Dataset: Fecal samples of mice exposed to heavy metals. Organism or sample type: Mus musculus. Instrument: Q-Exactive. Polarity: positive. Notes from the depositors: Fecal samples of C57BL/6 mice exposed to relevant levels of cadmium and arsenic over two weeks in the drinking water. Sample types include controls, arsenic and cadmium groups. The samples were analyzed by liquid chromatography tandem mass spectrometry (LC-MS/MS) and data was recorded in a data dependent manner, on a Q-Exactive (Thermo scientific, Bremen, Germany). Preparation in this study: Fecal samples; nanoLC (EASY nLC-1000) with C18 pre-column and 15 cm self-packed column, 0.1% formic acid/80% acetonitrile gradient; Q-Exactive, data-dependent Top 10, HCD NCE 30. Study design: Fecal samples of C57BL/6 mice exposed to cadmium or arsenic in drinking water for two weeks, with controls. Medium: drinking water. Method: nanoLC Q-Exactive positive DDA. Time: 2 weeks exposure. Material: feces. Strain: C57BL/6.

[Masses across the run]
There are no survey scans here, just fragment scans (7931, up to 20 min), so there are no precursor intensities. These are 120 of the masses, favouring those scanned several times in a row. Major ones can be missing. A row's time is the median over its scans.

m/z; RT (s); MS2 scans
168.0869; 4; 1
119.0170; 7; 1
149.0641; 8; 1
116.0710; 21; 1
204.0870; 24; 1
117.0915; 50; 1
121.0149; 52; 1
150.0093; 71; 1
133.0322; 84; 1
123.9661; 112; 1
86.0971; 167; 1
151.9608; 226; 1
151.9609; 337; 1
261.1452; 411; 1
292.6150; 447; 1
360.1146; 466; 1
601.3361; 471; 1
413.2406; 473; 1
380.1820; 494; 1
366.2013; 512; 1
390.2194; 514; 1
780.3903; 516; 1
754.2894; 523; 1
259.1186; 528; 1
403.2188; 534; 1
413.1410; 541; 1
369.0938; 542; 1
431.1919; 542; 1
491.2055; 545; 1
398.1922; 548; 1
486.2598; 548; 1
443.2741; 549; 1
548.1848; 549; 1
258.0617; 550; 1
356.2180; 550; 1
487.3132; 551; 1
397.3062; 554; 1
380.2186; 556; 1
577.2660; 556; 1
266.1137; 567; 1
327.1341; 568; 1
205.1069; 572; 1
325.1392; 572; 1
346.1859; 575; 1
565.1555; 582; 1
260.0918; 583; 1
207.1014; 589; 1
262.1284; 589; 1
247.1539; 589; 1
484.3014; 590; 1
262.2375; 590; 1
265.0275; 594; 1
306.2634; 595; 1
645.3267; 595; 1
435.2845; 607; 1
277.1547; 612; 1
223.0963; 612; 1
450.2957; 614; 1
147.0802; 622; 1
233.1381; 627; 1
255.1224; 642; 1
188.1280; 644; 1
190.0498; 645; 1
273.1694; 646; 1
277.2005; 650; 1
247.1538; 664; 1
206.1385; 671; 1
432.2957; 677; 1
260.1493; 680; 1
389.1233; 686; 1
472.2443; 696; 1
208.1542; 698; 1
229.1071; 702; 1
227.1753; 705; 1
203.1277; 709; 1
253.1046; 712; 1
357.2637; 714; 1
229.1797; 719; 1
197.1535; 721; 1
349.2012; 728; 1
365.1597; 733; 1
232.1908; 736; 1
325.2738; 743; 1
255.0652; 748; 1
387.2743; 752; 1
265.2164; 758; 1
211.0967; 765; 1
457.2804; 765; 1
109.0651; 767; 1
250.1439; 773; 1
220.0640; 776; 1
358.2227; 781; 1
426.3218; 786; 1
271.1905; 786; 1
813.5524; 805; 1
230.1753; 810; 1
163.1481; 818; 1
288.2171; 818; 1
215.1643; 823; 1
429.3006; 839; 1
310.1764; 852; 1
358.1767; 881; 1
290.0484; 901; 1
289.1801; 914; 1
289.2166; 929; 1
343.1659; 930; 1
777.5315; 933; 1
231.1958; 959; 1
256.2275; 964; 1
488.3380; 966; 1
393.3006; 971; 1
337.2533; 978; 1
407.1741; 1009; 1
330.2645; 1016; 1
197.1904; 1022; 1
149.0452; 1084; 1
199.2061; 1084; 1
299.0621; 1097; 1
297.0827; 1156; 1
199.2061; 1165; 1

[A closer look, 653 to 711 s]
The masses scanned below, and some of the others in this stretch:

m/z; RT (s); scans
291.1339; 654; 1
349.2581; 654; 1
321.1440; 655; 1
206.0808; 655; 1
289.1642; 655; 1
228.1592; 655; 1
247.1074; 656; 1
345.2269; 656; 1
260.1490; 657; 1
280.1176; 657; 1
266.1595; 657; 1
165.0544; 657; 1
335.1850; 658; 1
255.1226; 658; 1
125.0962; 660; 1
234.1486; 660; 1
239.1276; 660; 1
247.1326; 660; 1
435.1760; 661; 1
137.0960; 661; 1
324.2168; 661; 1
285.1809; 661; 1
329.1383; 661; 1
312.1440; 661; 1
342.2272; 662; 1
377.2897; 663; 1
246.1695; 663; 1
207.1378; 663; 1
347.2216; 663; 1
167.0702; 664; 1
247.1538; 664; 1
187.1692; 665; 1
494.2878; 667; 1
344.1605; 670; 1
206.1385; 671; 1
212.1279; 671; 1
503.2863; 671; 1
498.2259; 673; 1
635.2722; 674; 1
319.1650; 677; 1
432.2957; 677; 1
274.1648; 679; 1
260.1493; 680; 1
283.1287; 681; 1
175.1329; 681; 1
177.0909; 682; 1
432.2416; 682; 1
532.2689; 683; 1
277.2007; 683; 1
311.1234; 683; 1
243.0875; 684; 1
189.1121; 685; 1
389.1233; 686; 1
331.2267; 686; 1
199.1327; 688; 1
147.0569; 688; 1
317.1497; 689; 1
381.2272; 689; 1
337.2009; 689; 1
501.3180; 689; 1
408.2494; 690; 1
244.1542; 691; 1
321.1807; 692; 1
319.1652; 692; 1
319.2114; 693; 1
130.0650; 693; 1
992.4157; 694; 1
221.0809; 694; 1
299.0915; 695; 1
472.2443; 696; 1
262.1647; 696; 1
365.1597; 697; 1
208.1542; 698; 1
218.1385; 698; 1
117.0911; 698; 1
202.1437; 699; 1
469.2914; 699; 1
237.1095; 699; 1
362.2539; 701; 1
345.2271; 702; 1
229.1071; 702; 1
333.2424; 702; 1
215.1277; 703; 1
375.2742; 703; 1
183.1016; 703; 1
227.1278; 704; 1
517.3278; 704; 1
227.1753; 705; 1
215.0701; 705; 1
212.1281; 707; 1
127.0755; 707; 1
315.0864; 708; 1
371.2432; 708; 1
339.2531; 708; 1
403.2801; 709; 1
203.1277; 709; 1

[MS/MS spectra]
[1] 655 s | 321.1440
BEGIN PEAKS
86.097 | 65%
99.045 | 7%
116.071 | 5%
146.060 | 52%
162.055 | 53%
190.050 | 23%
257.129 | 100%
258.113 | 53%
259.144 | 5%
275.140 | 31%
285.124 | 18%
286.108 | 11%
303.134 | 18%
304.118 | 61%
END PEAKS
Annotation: Losses from the precursor: NH3 to 304.118, H2O to 303.134, CH2O2 to 275.140, CH2O2 + H2O to 257.129. Tentative composition C16H21N2O5+. Another ion of the same compound would help confirm this.

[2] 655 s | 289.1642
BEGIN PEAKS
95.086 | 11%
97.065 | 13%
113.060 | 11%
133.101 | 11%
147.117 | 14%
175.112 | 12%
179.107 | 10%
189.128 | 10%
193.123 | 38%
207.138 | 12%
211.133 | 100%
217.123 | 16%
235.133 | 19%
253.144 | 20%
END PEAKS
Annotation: Losses from the precursor: 2 H2O to 253.144, 3 H2O to 235.133. Assigned product ions: 253.144 C14H21O4+, 235.133 C14H19O3+, 217.123 C14H17O2+, 211.133 C12H19O3+, 193.123 C12H17O2+, 147.117 C11H15+. C14H25O6+; most likely C14H24O6 as [M+H]+. No structure assigned.

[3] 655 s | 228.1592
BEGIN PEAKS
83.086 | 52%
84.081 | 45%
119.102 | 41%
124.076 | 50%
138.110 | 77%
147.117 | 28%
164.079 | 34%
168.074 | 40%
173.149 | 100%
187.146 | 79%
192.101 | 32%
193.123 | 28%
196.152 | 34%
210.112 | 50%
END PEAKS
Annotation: Losses from the precursor: H2O + NH3 to 193.123. Tentative composition C12H22NO3+. A better scan would help confirm this.

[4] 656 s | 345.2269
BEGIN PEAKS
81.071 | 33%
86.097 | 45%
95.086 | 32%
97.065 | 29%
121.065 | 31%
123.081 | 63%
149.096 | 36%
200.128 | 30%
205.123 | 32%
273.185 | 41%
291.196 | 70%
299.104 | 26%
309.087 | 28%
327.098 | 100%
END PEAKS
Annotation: Losses from the precursor: 3 H2O to 291.196. Fragments with one fitting formula: 97.065 C6H9O+, 95.086 C7H11+, 86.097 C5H12N+, 81.071 C6H9+. Formula: undetermined. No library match.

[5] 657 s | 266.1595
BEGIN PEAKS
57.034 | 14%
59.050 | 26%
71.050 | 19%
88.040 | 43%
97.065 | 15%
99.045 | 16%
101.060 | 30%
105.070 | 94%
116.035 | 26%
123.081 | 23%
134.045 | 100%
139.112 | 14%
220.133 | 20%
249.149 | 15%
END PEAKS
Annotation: Composition C11H24NO6+; not identified further. A better scan would help confirm this.

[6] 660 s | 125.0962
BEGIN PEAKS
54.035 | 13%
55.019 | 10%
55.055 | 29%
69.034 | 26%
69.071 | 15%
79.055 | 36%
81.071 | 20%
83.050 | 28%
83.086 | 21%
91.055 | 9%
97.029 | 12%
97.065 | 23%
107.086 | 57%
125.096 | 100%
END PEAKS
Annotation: Peaks explained: 107.086 C8H11+, 79.055 C6H7+, 55.055 C4H7+. Composition C8H13O+; not identified further.

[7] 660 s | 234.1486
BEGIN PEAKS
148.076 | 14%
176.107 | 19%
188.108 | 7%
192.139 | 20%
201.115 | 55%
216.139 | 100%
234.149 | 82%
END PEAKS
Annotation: Fragments: 216.139 C14H18NO+, 192.139 C12H18NO+, 176.107 C11H14NO+. Composition C14H20NO2+; not identified further.

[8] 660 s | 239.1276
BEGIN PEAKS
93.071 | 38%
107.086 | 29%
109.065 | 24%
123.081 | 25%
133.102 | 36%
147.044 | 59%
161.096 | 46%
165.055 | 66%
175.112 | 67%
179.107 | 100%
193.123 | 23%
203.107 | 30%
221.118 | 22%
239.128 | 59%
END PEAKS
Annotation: Assigned product ions: 179.107 C11H15O2+, 175.112 C12H15O+. C13H19O4+; most likely C13H18O4 as [M+H]+. No structure assigned.

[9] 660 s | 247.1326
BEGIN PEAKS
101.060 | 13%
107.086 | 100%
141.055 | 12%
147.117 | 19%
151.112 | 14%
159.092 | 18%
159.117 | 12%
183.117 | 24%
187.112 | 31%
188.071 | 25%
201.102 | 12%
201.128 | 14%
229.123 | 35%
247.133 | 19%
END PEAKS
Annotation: Tentative composition C15H19O3+.

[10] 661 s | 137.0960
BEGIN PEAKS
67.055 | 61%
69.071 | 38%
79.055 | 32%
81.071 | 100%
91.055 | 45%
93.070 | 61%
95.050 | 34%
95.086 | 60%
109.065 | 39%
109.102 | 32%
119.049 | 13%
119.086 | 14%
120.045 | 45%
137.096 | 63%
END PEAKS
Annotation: Fragment formulas: 109.065 C7H9O+, 95.086 C7H11+, 93.070 C7H9+, 91.055 C7H7+, 81.071 C6H9+, 67.055 C5H7+. Composition C9H13O+; not identified further.

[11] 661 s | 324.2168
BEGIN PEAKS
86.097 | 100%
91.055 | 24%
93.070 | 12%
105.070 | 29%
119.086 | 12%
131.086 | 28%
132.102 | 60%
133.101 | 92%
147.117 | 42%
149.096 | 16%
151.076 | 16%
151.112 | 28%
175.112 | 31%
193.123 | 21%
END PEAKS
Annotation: Assigned product ions: 175.112 C12H15O+, 147.117 C11H15+, 133.101 C10H13+, 132.102 C6H14NO2+, 105.070 C8H9+, 86.097 C5H12N+. C18H29NO4, [M+H]+: JA-L-Ile or an isomer (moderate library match). CCC=CCC1C(=O)CCC1CC(=O)NC(C(=O)O)C(C)CC. Compound class: Organic acids and derivatives > Carboxylic acids and derivatives.

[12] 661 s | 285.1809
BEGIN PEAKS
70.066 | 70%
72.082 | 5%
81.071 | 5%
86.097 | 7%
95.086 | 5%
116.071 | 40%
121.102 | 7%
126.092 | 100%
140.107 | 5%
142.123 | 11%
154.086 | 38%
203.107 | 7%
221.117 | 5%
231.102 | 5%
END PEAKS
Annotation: Assigned ions: 126.092 C7H12NO+, 70.066 C4H8N+. C14H25N2O4+; most likely C14H24N2O4 as [M+H]+. No structure assigned. Likely class: Carboxylic acids and derivatives.
Candidates for C14H24N2O4 [M+H]+, with the chance of each: 9% CCC(=O)NC(C(=O)N1CCCC1C(=O)O)C(C)CC (in silico) | 4% CCC(=O)NC(CC(C)C)C(=O)N1CCCC1C(=O)O (in silico) | 87% something else

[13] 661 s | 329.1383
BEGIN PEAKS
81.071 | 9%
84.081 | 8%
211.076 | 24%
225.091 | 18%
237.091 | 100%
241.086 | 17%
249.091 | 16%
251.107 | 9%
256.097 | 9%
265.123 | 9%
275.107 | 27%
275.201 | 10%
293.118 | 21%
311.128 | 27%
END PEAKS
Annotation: Assigned product ions: 311.128 C19H19O4+, 275.107 C19H15O2+, 237.091 C16H13O2+. Composition C19H21O5+; not identified further.

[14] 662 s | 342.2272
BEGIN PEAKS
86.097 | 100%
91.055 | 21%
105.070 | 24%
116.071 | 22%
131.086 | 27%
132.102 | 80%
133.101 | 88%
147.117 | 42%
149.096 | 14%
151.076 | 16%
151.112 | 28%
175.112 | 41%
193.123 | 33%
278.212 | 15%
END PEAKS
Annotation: Peaks explained: 133.101 C10H13+, 86.097 C5H12N+. C18H32NO5+; most likely C18H31NO5 as [M+H]+. No structure assigned. Likely class: Carboxylic acids and derivatives.

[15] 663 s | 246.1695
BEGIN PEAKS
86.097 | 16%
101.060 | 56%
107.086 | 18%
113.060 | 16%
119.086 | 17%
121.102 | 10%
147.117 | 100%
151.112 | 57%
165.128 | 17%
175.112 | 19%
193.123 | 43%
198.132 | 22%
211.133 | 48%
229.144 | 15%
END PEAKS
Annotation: Assigned product ions: 151.112 C10H15O+, 147.117 C11H15+, 101.060 C5H9O2+. Composition C12H24NO4+; not identified further.

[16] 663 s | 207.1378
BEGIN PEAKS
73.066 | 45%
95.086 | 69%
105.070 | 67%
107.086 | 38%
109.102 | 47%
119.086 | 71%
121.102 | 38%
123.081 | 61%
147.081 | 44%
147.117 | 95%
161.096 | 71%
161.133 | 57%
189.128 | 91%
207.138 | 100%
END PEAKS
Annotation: Fragments: 189.128 C13H17O+, 147.117 C11H15+. The ion is best explained as C13H19O2+.

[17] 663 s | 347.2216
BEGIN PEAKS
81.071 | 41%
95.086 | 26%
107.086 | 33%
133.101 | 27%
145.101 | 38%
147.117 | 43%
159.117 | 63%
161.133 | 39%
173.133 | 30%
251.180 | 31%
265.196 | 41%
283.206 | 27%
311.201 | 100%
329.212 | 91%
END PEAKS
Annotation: Fragments: 329.212 C21H29O3+, 311.201 C21H27O2+, 159.117 C12H15+, 147.117 C11H15+. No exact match. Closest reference: Digitoxigenin, CC12CCC(O)CC1CCC1C2CCC2(C)C(C3=CC(=O)OC3)CCC12O ([M+H]+ 375.2530), shifted by -28.0313 (-C2H4). That gives C21H30O4 ([M+H]+). Treat the relationship as a lead only.

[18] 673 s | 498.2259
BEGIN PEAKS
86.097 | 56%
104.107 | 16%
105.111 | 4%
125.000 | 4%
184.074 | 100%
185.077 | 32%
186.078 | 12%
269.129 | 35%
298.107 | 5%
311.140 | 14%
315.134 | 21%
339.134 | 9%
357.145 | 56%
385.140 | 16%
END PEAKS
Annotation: Fragments with one fitting formula: 104.107 C5H14NO+, 86.097 C5H12N+. Formula: undetermined. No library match.

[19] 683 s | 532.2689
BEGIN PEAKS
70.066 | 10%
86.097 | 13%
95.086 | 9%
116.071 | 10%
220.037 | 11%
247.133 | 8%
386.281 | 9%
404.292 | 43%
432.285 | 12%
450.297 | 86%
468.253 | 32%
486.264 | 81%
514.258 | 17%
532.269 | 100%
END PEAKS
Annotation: Losses from the precursor: H2O to 514.258, CH2O2 to 486.264, CH2O2 + H2O to 468.253. Fragments with one fitting formula: 116.071 C5H10NO2+, 95.086 C7H11+, 86.097 C5H12N+, 70.066 C4H8N+. Candidate ion formulas, none certain: C24H42N3O8S+, score 0.29. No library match.

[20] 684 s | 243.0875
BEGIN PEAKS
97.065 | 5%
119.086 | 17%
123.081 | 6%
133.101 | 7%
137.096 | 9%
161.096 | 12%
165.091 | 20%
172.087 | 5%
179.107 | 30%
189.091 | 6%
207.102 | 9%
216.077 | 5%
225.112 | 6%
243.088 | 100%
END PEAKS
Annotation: Losses from the precursor: HCN to 216.077. Fragments: 216.077 C11H10N3O2+, 119.086 C9H11+. Composition C12H11N4O2+; not identified further.

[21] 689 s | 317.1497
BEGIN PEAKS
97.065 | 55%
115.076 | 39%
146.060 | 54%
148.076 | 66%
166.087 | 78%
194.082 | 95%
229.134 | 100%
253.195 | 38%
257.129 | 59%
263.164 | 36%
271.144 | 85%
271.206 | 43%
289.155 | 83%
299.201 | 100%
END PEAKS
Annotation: Losses from the precursor: CO to 289.155, CH2O2 to 271.144, C2H4O2 to 257.129. Fragments: 289.155 C16H21N2O3+, 271.144 C16H19N2O2+, 229.134 C14H17N2O+, 194.082 C10H12NO3+, 166.087 C9H12NO2+, 148.076 C9H10NO+. C17H21N2O4+; most likely C17H20N2O4 as [M+H]+. No structure assigned.

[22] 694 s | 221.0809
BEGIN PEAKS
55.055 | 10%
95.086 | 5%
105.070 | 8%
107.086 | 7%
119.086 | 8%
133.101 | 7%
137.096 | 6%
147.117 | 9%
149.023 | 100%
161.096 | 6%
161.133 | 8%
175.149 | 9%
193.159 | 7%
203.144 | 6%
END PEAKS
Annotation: Assigned ions: 149.023 C8H5O3+, 119.086 C9H11+, 105.070 C8H9+, 55.055 C4H7+. Composition C12H13O4+; not identified further.

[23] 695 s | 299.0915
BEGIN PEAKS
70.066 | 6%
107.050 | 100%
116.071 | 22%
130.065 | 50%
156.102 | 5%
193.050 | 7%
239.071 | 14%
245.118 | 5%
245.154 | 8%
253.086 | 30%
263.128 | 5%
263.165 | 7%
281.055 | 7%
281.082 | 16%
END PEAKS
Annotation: Losses from the precursor: H2O to 281.082, CH2O2 to 253.086, C2H4O2 to 239.071. Tentative composition C17H15O5+. A better scan would help confirm this.

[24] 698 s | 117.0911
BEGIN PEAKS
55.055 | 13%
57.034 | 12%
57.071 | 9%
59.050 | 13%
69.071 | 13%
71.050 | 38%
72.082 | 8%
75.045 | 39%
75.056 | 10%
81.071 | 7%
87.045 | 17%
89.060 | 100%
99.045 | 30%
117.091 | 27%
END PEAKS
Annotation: Peaks explained: 89.060 C4H9O2+, 75.045 C3H7O2+. Composition C6H13O2+; not identified further.

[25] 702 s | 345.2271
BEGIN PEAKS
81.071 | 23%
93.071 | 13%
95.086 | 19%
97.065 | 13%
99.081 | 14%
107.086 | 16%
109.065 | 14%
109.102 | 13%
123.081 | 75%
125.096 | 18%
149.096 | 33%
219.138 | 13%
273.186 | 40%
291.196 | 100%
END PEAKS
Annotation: Losses from the precursor: 3 H2O to 291.196. Fragments: 291.196 C18H27O3+, 123.081 C8H11O+. Tentatively delta14-9-PhytoF, CCC(O)C=CC(O)C1CC(O)C(CCCCCCCC(=O)O)O1 or a related isomer (C18H32O6, [M+H]+).
Candidates for C18H32O6 [M+H]+, with the chance of each: 11% delta14-9-PhytoF, CCC(O)C=CC(O)C1CC(O)C(CCCCCCCC(=O)O)O1 | 5% delta14-10-PhytoF, CCC(O)C=CC1OC(C(O)CCCCCCCC(=O)O)CC1O | 5% FA 18:2+4O, CCC(O)C1CC(O)C(C=CC(O)CCCCCCCC(=O)O)O1 | 79% something else

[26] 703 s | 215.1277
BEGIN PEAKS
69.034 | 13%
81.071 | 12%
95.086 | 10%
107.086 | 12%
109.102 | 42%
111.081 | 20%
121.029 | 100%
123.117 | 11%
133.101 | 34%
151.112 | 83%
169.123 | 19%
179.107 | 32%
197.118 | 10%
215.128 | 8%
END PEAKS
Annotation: Losses from the precursor: H2O to 197.118, 2 H2O to 179.107, CH2O2 to 169.123, CH2O2 + H2O to 151.112. Assigned product ions: 151.112 C10H15O+, 109.102 C8H13+. C11H19O4+; most likely C11H18O4 as [M+H]+. No structure assigned.

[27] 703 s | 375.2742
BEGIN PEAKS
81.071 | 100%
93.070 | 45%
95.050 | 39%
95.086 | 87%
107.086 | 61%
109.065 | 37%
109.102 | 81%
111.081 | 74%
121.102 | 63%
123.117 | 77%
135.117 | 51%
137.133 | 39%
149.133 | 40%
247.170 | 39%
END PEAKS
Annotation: Peaks explained: 123.117 C9H15+, 109.102 C8H13+, 95.086 C7H11+, 81.071 C6H9+. C20H39O6+; most likely C20H38O6 as [M+H]+. No structure assigned.

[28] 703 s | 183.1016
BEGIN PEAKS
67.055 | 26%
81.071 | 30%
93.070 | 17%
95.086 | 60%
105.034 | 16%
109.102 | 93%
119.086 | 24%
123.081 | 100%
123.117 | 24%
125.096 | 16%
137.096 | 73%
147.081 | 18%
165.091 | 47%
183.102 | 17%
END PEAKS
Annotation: Losses from the precursor: H2O to 165.091, CH2O2 to 137.096, C2H4O2 to 123.081, C2H2O3 to 109.102. Fragments with one fitting formula: 123.117 C9H15+, 109.102 C8H13+, 95.086 C7H11+, 81.071 C6H9+, 67.055 C5H7+. Formula: undetermined. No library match.

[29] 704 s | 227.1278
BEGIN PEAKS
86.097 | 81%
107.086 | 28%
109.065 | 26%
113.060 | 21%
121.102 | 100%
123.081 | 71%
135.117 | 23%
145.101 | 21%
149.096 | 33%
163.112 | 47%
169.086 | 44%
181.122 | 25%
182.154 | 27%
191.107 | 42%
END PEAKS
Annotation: Losses from the precursor: 2 H2O to 191.107, CH2O2 to 181.122, CH2O2 + H2O to 163.112. Fragments with one fitting formula: 135.117 C10H15+, 121.102 C9H13+, 107.086 C8H11+, 86.097 C5H12N+. Formula: undetermined. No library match.

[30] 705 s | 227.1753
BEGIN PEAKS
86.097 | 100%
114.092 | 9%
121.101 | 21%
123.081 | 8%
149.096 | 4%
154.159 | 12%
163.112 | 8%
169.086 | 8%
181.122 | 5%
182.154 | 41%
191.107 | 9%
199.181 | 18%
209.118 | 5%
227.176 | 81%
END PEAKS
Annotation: C12H23N2O2+; most likely C12H22N2O2 as [M+H]+. No structure assigned.
Candidates for C12H22N2O2 [M+H]+, with the chance of each: 15% Cyclo(L-leucyl-leucyl), CC(C)CC1NC(=O)C(CC(C)C)NC1=O | 7% Cyclo-(Leu-Ile), CCC(C)C1N=C(O)C(CC(C)C)N=C1O | 3% cyclo(L-isoleucyl-isoleucyl), CCC(C)C1NC(=O)C(C(C)CC)NC1=O | 75% something else

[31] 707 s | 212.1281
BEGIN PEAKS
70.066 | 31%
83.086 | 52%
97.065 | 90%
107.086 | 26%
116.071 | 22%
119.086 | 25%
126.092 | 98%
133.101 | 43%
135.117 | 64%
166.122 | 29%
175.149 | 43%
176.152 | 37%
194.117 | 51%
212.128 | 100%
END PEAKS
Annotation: Losses from the precursor: H2O to 194.117, CH2O2 to 166.122, C5H7NO3 to 83.086. C11H18NO3+; most likely C11H17NO3 as [M+H]+. No structure assigned. Likely class: Carboxylic acids and derivatives. A better scan would help confirm this.
Candidates for C11H17NO3 [M+H]+, with the chance of each: 7% CCCC=CC(=O)N1CCCC1C(=O)O (in silico) | 3% 1-[(E)-4-methylpent-2-enoyl]pyrrolidine-2-carboxylic acid, CC(C)C=CC(=O)N1CCCC1C(=O)O | 90% something else

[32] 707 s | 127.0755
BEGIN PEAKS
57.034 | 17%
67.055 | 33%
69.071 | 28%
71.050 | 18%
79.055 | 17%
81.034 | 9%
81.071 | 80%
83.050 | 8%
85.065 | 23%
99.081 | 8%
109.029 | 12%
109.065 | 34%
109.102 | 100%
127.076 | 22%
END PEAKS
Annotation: Losses from the precursor: H2O to 109.065, C2H2O to 85.065, CH2O2 to 81.071, C2H4O2 to 67.055. Peaks explained: 109.065 C7H9O+, 81.071 C6H9+. C7H11O2+; most likely C7H10O2 as [M+H]+. No structure assigned.

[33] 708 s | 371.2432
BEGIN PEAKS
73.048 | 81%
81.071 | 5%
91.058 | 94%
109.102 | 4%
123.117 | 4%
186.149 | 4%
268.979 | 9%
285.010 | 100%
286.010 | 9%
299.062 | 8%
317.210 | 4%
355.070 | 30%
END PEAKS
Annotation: Reads as siloxane background ion.

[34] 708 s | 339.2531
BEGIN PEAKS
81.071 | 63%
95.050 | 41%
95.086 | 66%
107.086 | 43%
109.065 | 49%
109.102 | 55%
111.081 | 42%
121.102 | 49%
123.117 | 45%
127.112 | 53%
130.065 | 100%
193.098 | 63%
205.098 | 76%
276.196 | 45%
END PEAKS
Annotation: Peaks explained: 95.086 C7H11+, 81.071 C6H9+. Composition C20H35O4+; not identified further.

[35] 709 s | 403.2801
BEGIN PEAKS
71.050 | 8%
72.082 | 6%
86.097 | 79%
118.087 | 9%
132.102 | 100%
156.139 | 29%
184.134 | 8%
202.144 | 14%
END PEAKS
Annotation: Peaks explained: 156.139 C9H18NO+, 132.102 C6H14NO2+, 86.097 C5H12N+. Composition C20H39N2O6+; not identified further. Likely class: Carboxylic acids and derivatives.
Candidates for C10H19NO3 [2M+H]+, with the chance of each: 21% C4:0 N-Acyl Leucine, CCCC(=O)NC(CC(C)C)C(=O)O | 14% N-butyryl-isoleucine, CCCC(=O)NC(C(=O)O)C(C)CC | 6% 2-(butanoylamino)hexanoic acid, CCCCC(NC(=O)CCC)C(=O)O | 59% something else

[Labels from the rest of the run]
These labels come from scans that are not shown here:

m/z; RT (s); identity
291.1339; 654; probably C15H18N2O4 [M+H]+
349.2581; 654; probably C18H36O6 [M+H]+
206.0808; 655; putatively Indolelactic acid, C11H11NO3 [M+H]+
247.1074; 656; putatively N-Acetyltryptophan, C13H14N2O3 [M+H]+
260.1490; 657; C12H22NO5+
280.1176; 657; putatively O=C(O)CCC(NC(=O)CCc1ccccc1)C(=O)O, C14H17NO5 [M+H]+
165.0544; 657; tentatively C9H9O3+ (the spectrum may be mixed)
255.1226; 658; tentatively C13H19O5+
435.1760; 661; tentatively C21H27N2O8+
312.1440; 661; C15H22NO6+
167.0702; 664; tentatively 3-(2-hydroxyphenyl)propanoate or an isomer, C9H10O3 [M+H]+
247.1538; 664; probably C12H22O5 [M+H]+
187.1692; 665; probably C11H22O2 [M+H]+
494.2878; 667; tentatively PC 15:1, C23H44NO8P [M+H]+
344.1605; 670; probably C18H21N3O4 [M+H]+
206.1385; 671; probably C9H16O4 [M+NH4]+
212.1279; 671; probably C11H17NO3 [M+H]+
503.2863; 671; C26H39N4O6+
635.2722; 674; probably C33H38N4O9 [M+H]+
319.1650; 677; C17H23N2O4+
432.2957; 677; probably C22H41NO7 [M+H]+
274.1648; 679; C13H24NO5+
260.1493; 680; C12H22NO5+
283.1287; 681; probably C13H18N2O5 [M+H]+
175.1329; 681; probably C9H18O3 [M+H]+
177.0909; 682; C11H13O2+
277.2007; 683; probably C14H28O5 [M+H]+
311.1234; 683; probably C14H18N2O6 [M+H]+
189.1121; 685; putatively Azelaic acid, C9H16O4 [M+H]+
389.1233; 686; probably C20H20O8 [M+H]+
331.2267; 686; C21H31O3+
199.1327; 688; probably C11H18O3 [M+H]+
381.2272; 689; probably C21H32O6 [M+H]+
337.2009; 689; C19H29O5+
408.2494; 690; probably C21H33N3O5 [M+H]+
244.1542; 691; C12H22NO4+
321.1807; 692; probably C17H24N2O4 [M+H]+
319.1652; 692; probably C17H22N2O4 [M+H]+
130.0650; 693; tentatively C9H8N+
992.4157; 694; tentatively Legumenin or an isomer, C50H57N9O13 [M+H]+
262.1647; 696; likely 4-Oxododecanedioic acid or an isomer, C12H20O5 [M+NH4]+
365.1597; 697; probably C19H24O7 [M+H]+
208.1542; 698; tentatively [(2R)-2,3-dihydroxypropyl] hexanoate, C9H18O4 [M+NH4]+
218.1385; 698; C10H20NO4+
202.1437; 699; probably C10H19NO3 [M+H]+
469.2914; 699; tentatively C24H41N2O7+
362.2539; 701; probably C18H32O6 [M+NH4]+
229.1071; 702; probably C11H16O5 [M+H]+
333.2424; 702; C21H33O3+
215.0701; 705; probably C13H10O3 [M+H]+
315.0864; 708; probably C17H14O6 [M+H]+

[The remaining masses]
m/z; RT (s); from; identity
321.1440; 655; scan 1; tentatively C16H21N2O5+
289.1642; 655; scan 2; probably C14H24O6 [M+H]+
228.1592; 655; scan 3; tentatively C12H22NO3+
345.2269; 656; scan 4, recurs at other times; unlabelled (perhaps background, or a peak's tail)
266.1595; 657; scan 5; probably C11H24NO6+
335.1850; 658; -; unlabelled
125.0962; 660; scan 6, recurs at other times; C8H13O+ (perhaps background, or a peak's tail)
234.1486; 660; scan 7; C14H20NO2+
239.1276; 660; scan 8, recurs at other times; probably C13H18O4 [M+H]+ (perhaps background, or a peak's tail)
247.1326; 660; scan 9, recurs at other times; tentatively C15H19O3+ (perhaps background, or a peak's tail)
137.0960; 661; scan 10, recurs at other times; C9H13O+ (perhaps background, or a peak's tail)
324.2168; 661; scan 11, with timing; tentatively JA-L-Ile or an isomer, C18H29NO4 [M+H]+, though it may just be [M+H-H2O]+ of the molecule that gives 342.2272 (C18H31NO5)
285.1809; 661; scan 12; probably C14H24N2O4 [M+H]+
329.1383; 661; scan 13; C19H21O5+
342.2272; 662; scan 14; probably C18H31NO5 [M+H]+
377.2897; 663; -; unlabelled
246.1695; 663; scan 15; C12H24NO4+
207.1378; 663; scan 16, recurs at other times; C13H19O2+ (perhaps background, or a peak's tail)
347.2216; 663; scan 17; probably C21H30O4 [M+H]+
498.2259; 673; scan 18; unlabelled
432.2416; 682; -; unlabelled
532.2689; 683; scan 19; unlabelled
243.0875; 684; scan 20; probably C12H11N4O2+
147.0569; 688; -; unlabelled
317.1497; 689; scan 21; probably C17H20N2O4 [M+H]+
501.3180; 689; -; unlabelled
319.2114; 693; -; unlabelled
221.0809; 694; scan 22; C12H13O4+
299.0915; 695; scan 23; tentatively C17H15O5+
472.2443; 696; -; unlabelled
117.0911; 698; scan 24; C6H13O2+
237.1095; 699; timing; probably [M+Na]+ of the molecule that gives 215.1277 (C11H18O4)
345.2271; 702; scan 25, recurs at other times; tentatively delta14-9-PhytoF or an isomer, C18H32O6 [M+H]+ (perhaps background, or a peak's tail)
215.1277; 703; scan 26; probably C11H18O4 [M+H]+
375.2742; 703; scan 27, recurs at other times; probably C20H38O6 [M+H]+ (perhaps background, or a peak's tail)
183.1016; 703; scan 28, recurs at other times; unlabelled (perhaps background, or a peak's tail)
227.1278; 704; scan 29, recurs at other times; unlabelled (perhaps background, or a peak's tail)
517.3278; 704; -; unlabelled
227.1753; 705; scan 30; probably C12H22N2O2 [M+H]+
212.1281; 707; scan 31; probably C11H17NO3 [M+H]+
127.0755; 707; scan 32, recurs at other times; probably C7H10O2 [M+H]+ (perhaps background, or a peak's tail)
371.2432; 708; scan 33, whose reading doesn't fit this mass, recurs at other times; unlabelled (perhaps background, or a peak's tail)
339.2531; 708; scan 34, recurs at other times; C20H35O4+ (perhaps background, or a peak's tail)
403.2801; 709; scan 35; C20H39N2O6+
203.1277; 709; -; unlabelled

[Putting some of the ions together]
- At 703 s, 2 masses probably come from one molecule, C11H18O4: 215.1277 [M+H]+ and 237.1095 [M+Na]+.